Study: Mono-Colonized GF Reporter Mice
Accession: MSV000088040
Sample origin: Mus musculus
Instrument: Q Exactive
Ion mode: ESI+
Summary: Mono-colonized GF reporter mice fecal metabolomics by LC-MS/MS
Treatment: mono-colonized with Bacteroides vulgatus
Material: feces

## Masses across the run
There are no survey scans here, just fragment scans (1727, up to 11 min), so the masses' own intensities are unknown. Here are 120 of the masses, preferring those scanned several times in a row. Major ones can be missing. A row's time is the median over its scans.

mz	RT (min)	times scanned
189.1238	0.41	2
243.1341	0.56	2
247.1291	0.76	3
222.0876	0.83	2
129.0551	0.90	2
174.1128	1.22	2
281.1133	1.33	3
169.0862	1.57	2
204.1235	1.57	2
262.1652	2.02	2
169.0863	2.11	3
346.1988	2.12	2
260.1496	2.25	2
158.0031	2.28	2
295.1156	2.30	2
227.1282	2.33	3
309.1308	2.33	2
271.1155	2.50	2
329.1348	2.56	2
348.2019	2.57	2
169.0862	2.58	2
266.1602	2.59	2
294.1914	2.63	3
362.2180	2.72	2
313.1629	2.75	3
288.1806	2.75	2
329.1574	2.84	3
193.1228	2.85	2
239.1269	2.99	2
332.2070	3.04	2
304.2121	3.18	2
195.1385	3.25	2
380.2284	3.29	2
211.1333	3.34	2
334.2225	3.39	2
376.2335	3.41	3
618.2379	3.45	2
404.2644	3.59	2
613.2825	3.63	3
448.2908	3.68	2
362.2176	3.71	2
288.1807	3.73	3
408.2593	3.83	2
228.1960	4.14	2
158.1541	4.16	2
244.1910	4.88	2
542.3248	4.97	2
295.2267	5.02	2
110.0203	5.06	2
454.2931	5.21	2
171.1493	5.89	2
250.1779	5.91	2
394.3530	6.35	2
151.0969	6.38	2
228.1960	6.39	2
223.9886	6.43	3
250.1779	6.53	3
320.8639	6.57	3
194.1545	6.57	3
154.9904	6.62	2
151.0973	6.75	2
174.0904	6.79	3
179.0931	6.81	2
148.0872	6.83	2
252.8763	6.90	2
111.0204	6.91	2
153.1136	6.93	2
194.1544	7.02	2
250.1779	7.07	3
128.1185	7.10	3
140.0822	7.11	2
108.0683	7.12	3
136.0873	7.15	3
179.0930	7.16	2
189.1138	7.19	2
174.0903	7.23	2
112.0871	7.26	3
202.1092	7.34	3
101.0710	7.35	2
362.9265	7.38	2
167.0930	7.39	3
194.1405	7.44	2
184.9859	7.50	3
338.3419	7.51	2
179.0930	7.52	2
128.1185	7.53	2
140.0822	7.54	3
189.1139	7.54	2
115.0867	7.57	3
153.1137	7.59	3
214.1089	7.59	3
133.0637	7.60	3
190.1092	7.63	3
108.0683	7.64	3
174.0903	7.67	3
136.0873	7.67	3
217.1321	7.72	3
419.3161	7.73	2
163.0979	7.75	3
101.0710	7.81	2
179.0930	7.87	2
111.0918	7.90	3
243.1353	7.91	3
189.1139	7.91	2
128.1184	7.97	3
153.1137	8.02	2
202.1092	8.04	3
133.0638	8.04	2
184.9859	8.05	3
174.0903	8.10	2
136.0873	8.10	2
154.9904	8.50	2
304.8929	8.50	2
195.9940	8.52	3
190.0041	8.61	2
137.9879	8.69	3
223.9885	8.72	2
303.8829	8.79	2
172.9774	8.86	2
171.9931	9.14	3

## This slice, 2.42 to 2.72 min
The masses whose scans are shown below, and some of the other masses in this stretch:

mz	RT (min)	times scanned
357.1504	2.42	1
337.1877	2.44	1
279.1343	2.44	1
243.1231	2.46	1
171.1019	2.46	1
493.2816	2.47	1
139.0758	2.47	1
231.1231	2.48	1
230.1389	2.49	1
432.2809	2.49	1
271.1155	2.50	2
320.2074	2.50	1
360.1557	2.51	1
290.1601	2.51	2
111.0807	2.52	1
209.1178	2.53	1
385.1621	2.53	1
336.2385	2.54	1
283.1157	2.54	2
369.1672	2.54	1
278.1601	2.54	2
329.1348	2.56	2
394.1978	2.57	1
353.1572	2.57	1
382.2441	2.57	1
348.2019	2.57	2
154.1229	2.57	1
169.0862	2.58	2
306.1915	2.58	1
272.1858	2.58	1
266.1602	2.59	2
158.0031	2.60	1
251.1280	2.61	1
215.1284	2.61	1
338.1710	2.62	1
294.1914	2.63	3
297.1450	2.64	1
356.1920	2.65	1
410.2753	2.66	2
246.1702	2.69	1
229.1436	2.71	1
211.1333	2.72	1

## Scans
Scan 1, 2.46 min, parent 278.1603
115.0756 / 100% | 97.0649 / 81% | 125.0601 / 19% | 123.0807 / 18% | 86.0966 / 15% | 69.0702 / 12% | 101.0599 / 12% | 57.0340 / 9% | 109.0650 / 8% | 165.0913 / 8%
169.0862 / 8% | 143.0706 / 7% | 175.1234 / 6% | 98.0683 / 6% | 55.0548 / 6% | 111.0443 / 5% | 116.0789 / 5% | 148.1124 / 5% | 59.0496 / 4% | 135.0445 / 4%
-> Likely formula C12H20O6 ([M+NH4]+, ion C12H24NO6+).
Peaks: 55.0548 = C4H7+; 57.0340 = C3H5O+; 59.0496 = C3H7O+; 69.0702 = C5H9+; 97.0649 = C6H9O+; 101.0599 = C5H9O2+; 109.0650 = C7H9O+; 111.0443 = C6H7O2+; 115.0756 = C6H11O2+; 123.0807 = C8H11O+; 125.0601 = C7H9O2+; 135.0445 = C8H7O2+; 143.0706 = C7H11O3+; 165.0913 = C10H13O2+; 169.0862 = C9H13O3+

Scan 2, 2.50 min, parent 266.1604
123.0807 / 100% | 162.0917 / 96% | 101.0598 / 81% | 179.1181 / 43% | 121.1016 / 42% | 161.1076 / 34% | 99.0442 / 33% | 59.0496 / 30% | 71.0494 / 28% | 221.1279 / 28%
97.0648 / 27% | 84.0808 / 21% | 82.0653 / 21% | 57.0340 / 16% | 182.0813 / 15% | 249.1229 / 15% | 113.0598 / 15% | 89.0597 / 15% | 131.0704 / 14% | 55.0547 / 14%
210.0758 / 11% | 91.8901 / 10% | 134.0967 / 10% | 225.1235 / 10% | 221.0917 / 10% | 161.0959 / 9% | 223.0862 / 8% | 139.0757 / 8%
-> The ion is C11H24NO6+.
Peaks: 55.0547 = C4H7+; 57.0340 = C3H5O+; 59.0496 = C3H7O+; 71.0494 = C4H7O+; 89.0597 = C4H9O2+; 97.0648 = C6H9O+; 99.0442 = C5H7O2+; 101.0598 = C5H9O2+; 113.0598 = C6H9O2+; 121.1016 = C9H13+; 123.0807 = C8H11O+; 131.0704 = C6H11O3+; 139.0757 = C8H11O2+; 162.0917 = C10H12NO+; 182.0813 = C9H12NO3+

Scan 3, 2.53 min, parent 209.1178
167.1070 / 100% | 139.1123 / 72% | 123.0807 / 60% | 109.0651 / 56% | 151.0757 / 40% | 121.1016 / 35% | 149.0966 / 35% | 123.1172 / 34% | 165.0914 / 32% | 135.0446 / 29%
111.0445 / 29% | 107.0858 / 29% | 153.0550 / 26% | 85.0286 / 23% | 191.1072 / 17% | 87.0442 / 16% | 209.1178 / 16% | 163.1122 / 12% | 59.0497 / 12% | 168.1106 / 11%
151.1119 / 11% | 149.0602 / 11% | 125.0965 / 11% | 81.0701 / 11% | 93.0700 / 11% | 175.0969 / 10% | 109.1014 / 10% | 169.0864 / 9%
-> The ion is C12H17O3+.
Peaks: 59.0497 = C3H7O+; 81.0701 = C6H9+; 85.0286 = C4H5O2+; 87.0442 = C4H7O2+; 93.0700 = C7H9+; 107.0858 = C8H11+; 109.0651 = C7H9O+; 109.1014 = C8H13+; 111.0445 = C6H7O2+; 121.1016 = C9H13+; 123.0807 = C8H11O+; 123.1172 = C9H15+; 125.0965 = C8H13O+; 135.0446 = C8H7O2+; 139.1123 = C9H15O+; 149.0602 = C9H9O2+; 149.0966 = C10H13O+; 151.0757 = C9H11O2+; 151.1119 = C10H15O+; 153.0550 = C8H9O3+; 163.1122 = C11H15O+; 165.0914 = C10H13O2+; 167.1070 = C10H15O2+; 169.0864 = C9H13O3+; 191.1072 = C12H15O2+; 209.1178 = C12H17O3+ precursor

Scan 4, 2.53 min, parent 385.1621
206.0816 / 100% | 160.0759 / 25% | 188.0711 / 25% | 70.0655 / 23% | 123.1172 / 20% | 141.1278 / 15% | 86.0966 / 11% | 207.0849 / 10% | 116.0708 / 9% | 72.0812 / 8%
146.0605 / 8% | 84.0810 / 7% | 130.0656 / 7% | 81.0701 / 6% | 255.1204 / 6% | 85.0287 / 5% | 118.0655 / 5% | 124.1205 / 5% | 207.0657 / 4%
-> Likely formula C17H21NO8 ([M+NH4]+, ion C17H25N2O8+).
Peaks: 70.0655 = C4H8N+; 72.0812 = C4H10N+; 81.0701 = C6H9+; 84.0810 = C5H10N+; 85.0287 = C4H5O2+; 86.0966 = C5H12N+; 116.0708 = C5H10NO2+; 118.0655 = C8H8N+; 123.1172 = C9H15+; 130.0656 = C9H8N+; 141.1278 = C9H17O+; 146.0605 = C9H8NO+; 160.0759 = C10H10NO+; 188.0711 = C11H10NO2+; 206.0816 = C11H12NO3+; 207.0657 = C11H11O4+

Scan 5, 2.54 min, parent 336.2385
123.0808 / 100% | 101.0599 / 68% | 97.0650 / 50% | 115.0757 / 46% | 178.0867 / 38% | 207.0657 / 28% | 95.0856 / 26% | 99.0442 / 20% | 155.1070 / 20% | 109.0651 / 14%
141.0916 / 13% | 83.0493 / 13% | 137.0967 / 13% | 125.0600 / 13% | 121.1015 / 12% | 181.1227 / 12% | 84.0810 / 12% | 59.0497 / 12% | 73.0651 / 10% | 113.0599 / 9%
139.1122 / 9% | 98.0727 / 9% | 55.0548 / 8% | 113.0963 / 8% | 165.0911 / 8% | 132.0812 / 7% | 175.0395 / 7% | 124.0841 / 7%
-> The ion is C16H34NO6+.
Peaks: 55.0548 = C4H7+; 59.0497 = C3H7O+; 73.0651 = C4H9O+; 83.0493 = C5H7O+; 95.0856 = C7H11+; 97.0650 = C6H9O+; 99.0442 = C5H7O2+; 101.0599 = C5H9O2+; 109.0651 = C7H9O+; 113.0599 = C6H9O2+; 113.0963 = C7H13O+; 115.0757 = C6H11O2+; 121.1015 = C9H13+; 123.0808 = C8H11O+; 125.0600 = C7H9O2+; 137.0967 = C9H13O+; 139.1122 = C9H15O+; 141.0916 = C8H13O2+; 155.1070 = C9H15O2+; 165.0911 = C10H13O2+; 178.0867 = C10H12NO2+; 181.1227 = C11H17O2+

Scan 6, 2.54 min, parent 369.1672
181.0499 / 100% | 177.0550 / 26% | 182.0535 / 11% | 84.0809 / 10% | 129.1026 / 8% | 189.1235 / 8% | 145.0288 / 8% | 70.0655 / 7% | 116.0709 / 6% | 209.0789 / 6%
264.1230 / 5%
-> Likely formula C17H24N2O7 ([M+H]+, ion C17H25N2O7+). Likely class: Carboxylic acids and derivatives. A better scan would help confirm this.
Structure candidates for C17H24N2O7 [M+H]+, most likely first: COc1cc(C(=O)NCCCCC(NC(C)=O)C(=O)O)cc(OC)c1O (in silico) (0.17); other (0.83)
Peaks: 70.0655 = C4H8N+; 84.0809 = C5H10N+; 116.0709 = C5H10NO2+; 129.1026 = C6H13N2O+; 145.0288 = C9H5O2+; 177.0550 = C10H9O3+; 181.0499 = C9H9O4+; 189.1235 = C8H17N2O3+; 264.1230 = C14H18NO4+

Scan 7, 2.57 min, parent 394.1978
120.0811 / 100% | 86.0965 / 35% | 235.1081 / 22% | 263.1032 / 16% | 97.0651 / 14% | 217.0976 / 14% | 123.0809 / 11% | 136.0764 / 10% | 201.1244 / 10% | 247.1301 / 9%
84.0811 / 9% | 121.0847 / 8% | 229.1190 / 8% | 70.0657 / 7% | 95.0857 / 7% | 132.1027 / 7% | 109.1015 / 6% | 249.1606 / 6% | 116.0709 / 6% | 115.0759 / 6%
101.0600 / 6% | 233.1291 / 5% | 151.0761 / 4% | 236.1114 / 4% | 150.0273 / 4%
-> Likely formula C19H27N3O6 ([M+H]+, ion C19H28N3O6+).
Structure candidates for C19H27N3O6 [M+H]+, most likely first: Phe-Asp-Ile, CCC(C)C(NC(=O)C(CC(=O)O)NC(=O)C(N)Cc1ccccc1)C(=O)O (0.19); Phe-Asp-Leu, CC(C)CC(NC(=O)C(CC(=O)O)NC(=O)C(N)Cc1ccccc1)C(=O)O (0.13); other (0.68)
Peaks: 70.0657 = C4H8N+; 84.0811 = C5H10N+; 86.0965 = C5H12N+; 95.0857 = C7H11+; 97.0651 = C6H9O+; 101.0600 = C5H9O2+; 109.1015 = C8H13+; 115.0759 = C6H11O2+; 116.0709 = C5H10NO2+; 120.0811 = C8H10N+; 123.0809 = C8H11O+; 132.1027 = C6H14NO2+; 136.0764 = C8H10NO+; 151.0761 = C9H11O2+; 201.1244 = C9H17N2O3+; 217.0976 = C12H13N2O2+; 229.1190 = C10H17N2O4+; 233.1291 = C13H17N2O2+; 235.1081 = C12H15N2O3+; 247.1301 = C10H19N2O5+; 249.1606 = C14H21N2O2+; 263.1032 = C13H15N2O4+

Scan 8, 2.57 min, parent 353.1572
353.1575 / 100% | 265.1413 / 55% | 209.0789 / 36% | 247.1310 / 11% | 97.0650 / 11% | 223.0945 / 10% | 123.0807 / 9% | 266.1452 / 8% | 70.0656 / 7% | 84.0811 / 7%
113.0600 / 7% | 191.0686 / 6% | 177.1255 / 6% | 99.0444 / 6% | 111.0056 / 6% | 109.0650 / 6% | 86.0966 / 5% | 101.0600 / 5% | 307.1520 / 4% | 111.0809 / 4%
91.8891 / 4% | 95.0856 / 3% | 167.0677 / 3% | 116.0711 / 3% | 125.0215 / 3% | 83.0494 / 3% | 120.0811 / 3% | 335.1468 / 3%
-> Precursor loses C6H8O6 to 177.1255. Low-mass fragments fit 123.0807 C8H11O+, 120.0811 C8H10N+, 116.0711 C5H10NO2+, 113.0600 C6H9O2+, 111.0809 C7H11O+, 109.0650 C7H9O+, 101.0600 C5H9O2+, 99.0444 C5H7O2+, 97.0650 C6H9O+, 95.0856 C7H11+, 86.0966 C5H12N+, 84.0811 C5H10N+, 83.0494 C5H7O+, 70.0656 C4H8N+.

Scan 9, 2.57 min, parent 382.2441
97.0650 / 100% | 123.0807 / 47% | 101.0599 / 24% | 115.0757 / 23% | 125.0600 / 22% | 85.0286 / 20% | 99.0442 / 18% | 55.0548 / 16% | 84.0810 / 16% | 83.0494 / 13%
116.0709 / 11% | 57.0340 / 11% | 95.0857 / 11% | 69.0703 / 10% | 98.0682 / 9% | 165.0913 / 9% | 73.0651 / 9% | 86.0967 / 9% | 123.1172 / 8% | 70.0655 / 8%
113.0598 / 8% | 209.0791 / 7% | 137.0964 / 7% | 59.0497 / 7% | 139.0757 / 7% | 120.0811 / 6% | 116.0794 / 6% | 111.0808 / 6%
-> Likely formula C17H32O8 ([M+NH4]+, ion C17H36NO8+).
Peaks: 55.0548 = C4H7+; 57.0340 = C3H5O+; 59.0497 = C3H7O+; 69.0703 = C5H9+; 73.0651 = C4H9O+; 83.0494 = C5H7O+; 85.0286 = C4H5O2+; 95.0857 = C7H11+; 97.0650 = C6H9O+; 99.0442 = C5H7O2+; 101.0599 = C5H9O2+; 111.0808 = C7H11O+; 113.0598 = C6H9O2+; 115.0757 = C6H11O2+; 123.0807 = C8H11O+; 123.1172 = C9H15+; 125.0600 = C7H9O2+; 137.0964 = C9H13O+; 139.0757 = C8H11O2+; 165.0913 = C10H13O2+

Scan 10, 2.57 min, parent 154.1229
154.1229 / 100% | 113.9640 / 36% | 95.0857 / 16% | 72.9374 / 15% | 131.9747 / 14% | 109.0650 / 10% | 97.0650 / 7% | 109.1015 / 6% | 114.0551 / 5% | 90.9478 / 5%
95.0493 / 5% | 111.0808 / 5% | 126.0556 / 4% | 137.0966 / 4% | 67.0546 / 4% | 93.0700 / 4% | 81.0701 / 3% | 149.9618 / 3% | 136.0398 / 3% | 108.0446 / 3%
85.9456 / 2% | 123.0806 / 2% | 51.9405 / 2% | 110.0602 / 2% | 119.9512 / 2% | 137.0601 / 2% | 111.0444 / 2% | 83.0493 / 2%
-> Ion formula probably C9H16NO+.

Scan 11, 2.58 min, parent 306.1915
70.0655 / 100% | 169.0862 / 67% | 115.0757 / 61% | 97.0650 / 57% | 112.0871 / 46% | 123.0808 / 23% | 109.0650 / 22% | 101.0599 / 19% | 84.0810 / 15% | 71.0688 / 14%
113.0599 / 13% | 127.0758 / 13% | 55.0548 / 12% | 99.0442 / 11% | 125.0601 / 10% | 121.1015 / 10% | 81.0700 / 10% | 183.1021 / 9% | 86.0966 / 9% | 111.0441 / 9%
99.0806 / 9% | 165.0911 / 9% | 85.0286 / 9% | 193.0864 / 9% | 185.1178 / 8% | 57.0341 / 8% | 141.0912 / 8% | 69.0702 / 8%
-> Ion formula probably C14H28NO6+. A better scan would help confirm this.
Peaks: 55.0548 = C4H7+; 57.0341 = C3H5O+; 69.0702 = C5H9+; 70.0655 = C4H8N+; 81.0700 = C6H9+; 84.0810 = C5H10N+; 85.0286 = C4H5O2+; 86.0966 = C5H12N+; 97.0650 = C6H9O+; 99.0442 = C5H7O2+; 99.0806 = C6H11O+; 101.0599 = C5H9O2+; 109.0650 = C7H9O+; 111.0441 = C6H7O2+; 113.0599 = C6H9O2+; 115.0757 = C6H11O2+; 121.1015 = C9H13+; 123.0808 = C8H11O+; 125.0601 = C7H9O2+; 127.0758 = C7H11O2+; 141.0912 = C8H13O2+; 165.0911 = C10H13O2+; 185.1178 = C10H17O3+; 193.0864 = C11H13O3+

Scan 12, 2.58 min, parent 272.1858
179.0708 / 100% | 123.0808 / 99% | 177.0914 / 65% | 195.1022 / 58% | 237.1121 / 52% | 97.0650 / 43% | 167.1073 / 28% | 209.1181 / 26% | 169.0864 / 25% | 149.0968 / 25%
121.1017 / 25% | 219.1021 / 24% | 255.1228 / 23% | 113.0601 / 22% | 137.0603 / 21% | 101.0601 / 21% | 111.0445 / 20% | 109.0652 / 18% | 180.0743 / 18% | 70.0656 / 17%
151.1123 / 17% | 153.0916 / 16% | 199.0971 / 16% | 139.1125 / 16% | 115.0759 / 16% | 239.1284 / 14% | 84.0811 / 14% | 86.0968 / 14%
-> Likely formula C14H22O4 ([M+NH4]+, ion C14H26NO4+). A better scan would help confirm this.
Peaks: 97.0650 = C6H9O+; 101.0601 = C5H9O2+; 109.0652 = C7H9O+; 111.0445 = C6H7O2+; 113.0601 = C6H9O2+; 115.0759 = C6H11O2+; 121.1017 = C9H13+; 123.0808 = C8H11O+; 137.0603 = C8H9O2+; 139.1125 = C9H15O+; 149.0968 = C10H13O+; 151.1123 = C10H15O+; 153.0916 = C9H13O2+; 167.1073 = C10H15O2+; 169.0864 = C9H13O3+; 177.0914 = C11H13O2+; 195.1022 = C11H15O3+; 199.0971 = C10H15O4+; 209.1181 = C12H17O3+

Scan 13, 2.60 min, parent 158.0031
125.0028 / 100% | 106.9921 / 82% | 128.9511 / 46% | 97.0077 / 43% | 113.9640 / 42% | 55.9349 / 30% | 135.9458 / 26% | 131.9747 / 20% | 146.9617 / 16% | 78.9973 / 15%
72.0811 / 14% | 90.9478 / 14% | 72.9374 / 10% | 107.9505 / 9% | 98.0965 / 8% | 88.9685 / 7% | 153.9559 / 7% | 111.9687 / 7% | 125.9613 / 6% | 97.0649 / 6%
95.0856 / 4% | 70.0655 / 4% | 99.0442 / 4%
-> Likely iron adduct ion: FeC5H10O2+. A better scan would help confirm this.

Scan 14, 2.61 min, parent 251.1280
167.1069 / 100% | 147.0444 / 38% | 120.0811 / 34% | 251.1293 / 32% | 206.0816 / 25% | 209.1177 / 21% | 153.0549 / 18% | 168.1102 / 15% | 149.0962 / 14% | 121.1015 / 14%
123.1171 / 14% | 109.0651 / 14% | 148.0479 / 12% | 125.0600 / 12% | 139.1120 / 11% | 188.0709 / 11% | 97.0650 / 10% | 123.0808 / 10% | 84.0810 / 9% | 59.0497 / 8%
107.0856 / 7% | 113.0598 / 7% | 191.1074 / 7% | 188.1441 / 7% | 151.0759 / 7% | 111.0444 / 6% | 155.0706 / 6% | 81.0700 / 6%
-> Precursor loses C2H2O to 209.1177. Low-mass fragments fit 155.0706 C8H11O3+, 153.0549 C8H9O3+, 151.0759 C9H11O2+, 149.0962 C10H13O+, 139.1120 C9H15O+, 125.0600 C7H9O2+, 123.1171 C9H15+, 123.0808 C8H11O+, 121.1015 C9H13+, 120.0811 C8H10N+, 113.0598 C6H9O2+, 111.0444 C6H7O2+, 109.0651 C7H9O+, 107.0856 C8H11+, 97.0650 C6H9O+, 84.0810 C5H10N+, 81.0700 C6H9+, 59.0497 C3H7O+.

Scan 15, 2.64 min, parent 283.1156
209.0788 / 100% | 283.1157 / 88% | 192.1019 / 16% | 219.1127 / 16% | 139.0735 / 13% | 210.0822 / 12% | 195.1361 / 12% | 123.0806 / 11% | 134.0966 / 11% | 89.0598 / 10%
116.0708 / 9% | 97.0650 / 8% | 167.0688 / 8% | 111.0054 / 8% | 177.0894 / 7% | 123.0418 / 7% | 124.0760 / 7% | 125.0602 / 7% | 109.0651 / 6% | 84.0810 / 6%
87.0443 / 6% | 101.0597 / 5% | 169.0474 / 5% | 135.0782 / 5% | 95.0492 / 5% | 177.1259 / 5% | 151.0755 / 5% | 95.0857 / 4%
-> Comes out with scan 1, and the two masses fit one molecule, C12H20O6, as [M+NH4]+ there and [M+Na]+ here. That would make the ion C12H20NaO6+.
Structure candidates for C12H20O6 [M+Na]+, most likely first: 1,2,3-tripropanoylglycerol, CCC(=O)OCC(COC(=O)CC)OC(=O)CC (0.47); 1-[2,3-bis(2-oxopropoxy)propoxy]propan-2-one, CC(=O)COCC(COCC(C)=O)OCC(C)=O (0.06); other (0.47)
Peaks: 87.0443 = C4H7O2+; 89.0598 = C4H9O2+; 95.0492 = C6H7O+; 95.0857 = C7H11+; 97.0650 = C6H9O+; 101.0597 = C5H9O2+; 109.0651 = C7H9O+; 111.0054 = C3H4NaO3+; 123.0418 = C5H8NaO2+; 123.0806 = C8H11O+; 125.0602 = C7H9O2+; 135.0782 = C7H12NaO+; 139.0735 = C6H12NaO2+; 151.0755 = C9H11O2+; 167.0688 = C7H12NaO3+; 169.0474 = C6H10NaO4+; 177.0894 = C9H14NaO2+; 177.1259 = C10H18NaO+; 195.1361 = C10H20NaO2+; 209.0788 = C9H14NaO4+; 283.1157 = C12H20NaO6+ precursor

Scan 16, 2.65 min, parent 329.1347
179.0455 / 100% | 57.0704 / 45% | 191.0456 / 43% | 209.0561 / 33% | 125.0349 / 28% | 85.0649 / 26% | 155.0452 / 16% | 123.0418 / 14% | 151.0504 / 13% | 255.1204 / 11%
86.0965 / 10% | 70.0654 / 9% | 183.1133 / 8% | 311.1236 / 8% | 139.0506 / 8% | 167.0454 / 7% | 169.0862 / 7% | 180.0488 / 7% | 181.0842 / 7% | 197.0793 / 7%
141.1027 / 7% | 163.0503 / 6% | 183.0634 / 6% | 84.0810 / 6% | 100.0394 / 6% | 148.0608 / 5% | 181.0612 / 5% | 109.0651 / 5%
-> Likely formula C14H20N2O7 ([M+H]+, ion C14H21N2O7+).
Peaks: 57.0704 = C4H9+; 70.0654 = C4H8N+; 84.0810 = C5H10N+; 85.0649 = C5H9O+; 86.0965 = C5H12N+; 100.0394 = C4H6NO2+; 109.0651 = C7H9O+; 125.0349 = C5H5N2O2+; 139.0506 = C6H7N2O2+; 141.1027 = C7H13N2O+; 148.0608 = C5H10NO4+; 151.0504 = C7H7N2O2+; 155.0452 = C6H7N2O3+; 163.0503 = C8H7N2O2+; 167.0454 = C7H7N2O3+; 169.0862 = C9H13O3+; 179.0455 = C8H7N2O3+; 181.0612 = C8H9N2O3+; 183.1133 = C9H15N2O2+; 209.0561 = C9H9N2O4+; 311.1236 = C14H19N2O6+

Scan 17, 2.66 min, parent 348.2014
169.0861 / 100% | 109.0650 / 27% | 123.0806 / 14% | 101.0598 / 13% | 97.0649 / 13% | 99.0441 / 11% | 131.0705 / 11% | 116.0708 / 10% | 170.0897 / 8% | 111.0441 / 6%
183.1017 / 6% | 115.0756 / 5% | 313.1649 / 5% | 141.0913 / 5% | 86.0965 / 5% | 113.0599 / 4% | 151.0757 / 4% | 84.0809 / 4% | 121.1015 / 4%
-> Ion formula probably C16H30NO7+.
Peaks: 97.0649 = C6H9O+; 99.0441 = C5H7O2+; 101.0598 = C5H9O2+; 109.0650 = C7H9O+; 111.0441 = C6H7O2+; 113.0599 = C6H9O2+; 115.0756 = C6H11O2+; 121.1015 = C9H13+; 123.0806 = C8H11O+; 131.0705 = C6H11O3+; 141.0913 = C8H13O2+; 151.0757 = C9H11O2+; 169.0861 = C9H13O3+; 183.1017 = C10H15O3+; 313.1649 = C16H25O6+

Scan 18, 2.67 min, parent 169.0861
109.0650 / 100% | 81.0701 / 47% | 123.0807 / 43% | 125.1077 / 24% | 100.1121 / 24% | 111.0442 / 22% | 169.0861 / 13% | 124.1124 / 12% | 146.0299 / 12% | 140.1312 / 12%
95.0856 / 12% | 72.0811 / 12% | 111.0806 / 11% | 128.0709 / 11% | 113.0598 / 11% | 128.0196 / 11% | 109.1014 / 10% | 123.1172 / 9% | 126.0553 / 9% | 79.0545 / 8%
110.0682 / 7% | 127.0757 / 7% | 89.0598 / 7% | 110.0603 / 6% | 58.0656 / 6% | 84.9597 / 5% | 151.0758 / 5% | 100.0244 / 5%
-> Likely formula C9H12O3 ([M+H]+, ion C9H13O3+).
Structure candidates for C9H12O3 [M+H]+, most likely first: 3-methyl-2-(3-oxobutyl)-2H-furan-5-one, CC(=O)CCC1OC(=O)C=C1C (0.08); 3,5-dimethyl-5-(2-oxopropyl)furan-2-one, CC(=O)CC1(C)C=C(C)C(=O)O1 (0.05); CC(=O)CCC1=C(C)COC1=O (in silico) (0.04); other (0.83)
Peaks: 79.0545 = C6H7+; 81.0701 = C6H9+; 89.0598 = C4H9O2+; 95.0856 = C7H11+; 109.0650 = C7H9O+; 111.0442 = C6H7O2+; 111.0806 = C7H11O+; 113.0598 = C6H9O2+; 123.0807 = C8H11O+; 127.0757 = C7H11O2+; 151.0758 = C9H11O2+; 169.0861 = C9H13O3+ precursor

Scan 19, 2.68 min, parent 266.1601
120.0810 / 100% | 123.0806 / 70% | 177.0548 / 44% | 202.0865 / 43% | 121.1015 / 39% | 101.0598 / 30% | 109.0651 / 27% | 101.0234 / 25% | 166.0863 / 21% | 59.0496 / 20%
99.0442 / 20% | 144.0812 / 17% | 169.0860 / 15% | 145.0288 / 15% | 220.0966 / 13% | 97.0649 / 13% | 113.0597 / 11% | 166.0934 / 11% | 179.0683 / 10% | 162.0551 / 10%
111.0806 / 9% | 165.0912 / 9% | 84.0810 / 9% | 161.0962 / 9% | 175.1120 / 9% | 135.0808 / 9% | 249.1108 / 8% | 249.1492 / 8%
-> Ion formula probably C11H24NO6+.
Peaks: 59.0496 = C3H7O+; 84.0810 = C5H10N+; 97.0649 = C6H9O+; 99.0442 = C5H7O2+; 101.0234 = C4H5O3+; 101.0598 = C5H9O2+; 109.0651 = C7H9O+; 111.0806 = C7H11O+; 113.0597 = C6H9O2+; 120.0810 = C8H10N+; 121.1015 = C9H13+; 123.0806 = C8H11O+; 135.0808 = C9H11O+; 144.0812 = C10H10N+; 165.0912 = C10H13O2+; 166.0863 = C9H12NO2+; 169.0860 = C9H13O3+

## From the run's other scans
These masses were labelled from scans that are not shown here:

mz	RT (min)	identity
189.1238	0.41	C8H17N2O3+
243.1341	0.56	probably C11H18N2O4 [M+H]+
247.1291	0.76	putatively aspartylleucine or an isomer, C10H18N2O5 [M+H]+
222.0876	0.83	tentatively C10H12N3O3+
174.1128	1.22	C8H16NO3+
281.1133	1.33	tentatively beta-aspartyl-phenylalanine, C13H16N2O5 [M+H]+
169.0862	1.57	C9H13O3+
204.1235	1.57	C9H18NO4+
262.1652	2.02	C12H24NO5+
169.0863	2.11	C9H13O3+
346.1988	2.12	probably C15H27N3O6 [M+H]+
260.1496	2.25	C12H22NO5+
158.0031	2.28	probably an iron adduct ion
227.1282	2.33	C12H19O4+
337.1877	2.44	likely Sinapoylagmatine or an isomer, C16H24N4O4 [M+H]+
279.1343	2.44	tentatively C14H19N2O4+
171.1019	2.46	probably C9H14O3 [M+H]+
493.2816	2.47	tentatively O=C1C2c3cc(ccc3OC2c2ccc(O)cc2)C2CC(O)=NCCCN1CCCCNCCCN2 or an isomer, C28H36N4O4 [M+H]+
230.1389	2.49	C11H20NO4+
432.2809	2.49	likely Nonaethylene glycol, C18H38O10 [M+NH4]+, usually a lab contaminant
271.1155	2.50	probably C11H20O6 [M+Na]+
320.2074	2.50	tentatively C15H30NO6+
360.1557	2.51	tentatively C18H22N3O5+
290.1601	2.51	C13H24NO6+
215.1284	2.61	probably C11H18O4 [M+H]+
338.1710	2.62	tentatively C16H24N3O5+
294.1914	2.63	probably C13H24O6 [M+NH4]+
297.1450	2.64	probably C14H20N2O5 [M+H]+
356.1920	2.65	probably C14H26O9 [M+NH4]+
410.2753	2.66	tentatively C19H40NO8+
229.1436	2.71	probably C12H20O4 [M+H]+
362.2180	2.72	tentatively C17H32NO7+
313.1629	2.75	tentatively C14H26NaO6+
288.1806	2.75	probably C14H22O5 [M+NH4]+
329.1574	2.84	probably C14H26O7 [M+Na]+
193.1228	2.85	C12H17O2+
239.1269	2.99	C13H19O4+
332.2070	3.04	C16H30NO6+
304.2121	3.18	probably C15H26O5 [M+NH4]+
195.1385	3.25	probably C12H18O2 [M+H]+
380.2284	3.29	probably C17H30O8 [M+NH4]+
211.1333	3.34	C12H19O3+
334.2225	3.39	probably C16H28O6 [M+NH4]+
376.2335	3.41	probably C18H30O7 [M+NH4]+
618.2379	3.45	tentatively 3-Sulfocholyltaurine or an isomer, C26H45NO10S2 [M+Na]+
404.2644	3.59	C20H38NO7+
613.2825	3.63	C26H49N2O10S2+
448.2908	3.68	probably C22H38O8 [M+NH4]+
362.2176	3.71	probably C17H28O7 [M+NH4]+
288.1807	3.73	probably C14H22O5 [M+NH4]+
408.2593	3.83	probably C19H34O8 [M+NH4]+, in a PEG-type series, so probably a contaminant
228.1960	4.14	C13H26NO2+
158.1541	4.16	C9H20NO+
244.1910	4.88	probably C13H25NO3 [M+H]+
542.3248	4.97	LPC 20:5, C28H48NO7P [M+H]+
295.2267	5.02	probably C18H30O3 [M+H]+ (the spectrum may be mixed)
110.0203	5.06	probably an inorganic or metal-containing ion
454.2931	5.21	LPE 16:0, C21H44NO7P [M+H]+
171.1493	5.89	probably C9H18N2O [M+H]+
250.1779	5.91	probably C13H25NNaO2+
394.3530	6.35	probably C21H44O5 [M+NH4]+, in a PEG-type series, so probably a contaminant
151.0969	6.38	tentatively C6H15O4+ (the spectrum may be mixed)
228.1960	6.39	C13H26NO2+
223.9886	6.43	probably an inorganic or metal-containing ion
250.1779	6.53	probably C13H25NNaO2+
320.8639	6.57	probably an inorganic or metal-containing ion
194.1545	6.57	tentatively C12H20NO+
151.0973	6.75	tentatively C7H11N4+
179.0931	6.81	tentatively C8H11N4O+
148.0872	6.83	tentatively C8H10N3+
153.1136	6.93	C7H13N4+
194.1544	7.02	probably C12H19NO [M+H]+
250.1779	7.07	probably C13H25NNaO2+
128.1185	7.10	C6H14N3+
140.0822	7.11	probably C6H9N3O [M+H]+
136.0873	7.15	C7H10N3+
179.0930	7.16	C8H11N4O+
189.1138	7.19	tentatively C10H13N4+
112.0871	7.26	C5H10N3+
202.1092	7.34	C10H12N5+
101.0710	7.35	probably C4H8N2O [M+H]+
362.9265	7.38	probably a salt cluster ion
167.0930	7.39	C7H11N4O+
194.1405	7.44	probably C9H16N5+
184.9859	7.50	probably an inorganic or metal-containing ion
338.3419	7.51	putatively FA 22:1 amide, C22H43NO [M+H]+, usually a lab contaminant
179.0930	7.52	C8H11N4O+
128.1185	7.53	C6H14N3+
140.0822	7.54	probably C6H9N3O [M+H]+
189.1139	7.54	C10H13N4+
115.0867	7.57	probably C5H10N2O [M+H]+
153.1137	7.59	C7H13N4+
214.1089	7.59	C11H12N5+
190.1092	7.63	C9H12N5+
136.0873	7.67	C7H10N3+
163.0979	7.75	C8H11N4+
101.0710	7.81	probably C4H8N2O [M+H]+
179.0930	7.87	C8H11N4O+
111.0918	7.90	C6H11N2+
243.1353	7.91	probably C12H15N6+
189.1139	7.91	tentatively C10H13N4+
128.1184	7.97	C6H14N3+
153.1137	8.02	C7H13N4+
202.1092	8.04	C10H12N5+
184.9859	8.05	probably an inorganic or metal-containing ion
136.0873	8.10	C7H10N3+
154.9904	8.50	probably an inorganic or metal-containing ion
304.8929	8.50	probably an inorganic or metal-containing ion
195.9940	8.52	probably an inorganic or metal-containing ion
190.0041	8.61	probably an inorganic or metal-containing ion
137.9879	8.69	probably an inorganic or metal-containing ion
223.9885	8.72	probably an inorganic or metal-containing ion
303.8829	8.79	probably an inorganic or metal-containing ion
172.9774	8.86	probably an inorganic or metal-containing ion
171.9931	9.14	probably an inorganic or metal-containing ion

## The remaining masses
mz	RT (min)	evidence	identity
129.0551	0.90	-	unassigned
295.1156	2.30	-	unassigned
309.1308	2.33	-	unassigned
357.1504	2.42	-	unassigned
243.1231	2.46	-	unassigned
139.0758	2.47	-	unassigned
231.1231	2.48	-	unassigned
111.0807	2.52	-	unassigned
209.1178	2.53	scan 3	C12H17O3+
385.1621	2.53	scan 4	probably C17H21NO8 [M+NH4]+
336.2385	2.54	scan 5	C16H34NO6+
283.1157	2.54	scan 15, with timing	probably [M+Na]+ of the molecule that gives 278.1601 (C12H20O6)
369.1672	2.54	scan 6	probably C17H24N2O7 [M+H]+
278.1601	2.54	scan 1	probably C12H20O6 [M+NH4]+
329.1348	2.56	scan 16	probably C14H20N2O7 [M+H]+
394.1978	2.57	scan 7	probably C19H27N3O6 [M+H]+
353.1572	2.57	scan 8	unassigned
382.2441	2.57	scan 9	probably C17H32O8 [M+NH4]+
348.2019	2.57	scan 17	tentatively C16H30NO7+
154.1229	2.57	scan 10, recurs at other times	tentatively C9H16NO+ (perhaps background, or a peak's tail)
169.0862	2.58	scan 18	probably C9H12O3 [M+H]+
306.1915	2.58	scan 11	tentatively C14H28NO6+
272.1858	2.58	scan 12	probably C14H22O4 [M+NH4]+
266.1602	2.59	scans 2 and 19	C11H24NO6+
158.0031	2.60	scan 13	probably an iron adduct ion
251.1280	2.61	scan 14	unassigned
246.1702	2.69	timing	probably [M+NH4]+ of the molecule that gives 229.1436 (C12H20O4)
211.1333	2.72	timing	probably [M+H-H2O]+ of the molecule that gives 229.1436 (C12H20O4)
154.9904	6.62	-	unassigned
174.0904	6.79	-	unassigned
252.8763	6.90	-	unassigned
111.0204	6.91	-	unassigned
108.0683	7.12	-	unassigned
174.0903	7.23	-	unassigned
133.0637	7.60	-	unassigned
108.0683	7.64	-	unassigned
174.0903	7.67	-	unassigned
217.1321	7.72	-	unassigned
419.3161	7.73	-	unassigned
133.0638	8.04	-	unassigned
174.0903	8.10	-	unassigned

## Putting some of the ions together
- At 2.54 min, 2 masses probably come from one molecule, C12H20O6: 278.1601 [M+NH4]+ and 283.1157 [M+Na]+.
- At 2.71 min, 3 masses probably come from one molecule, C12H20O4: 229.1436 [M+H]+, 246.1702 [M+NH4]+ and 211.1333 [M+H-H2O]+.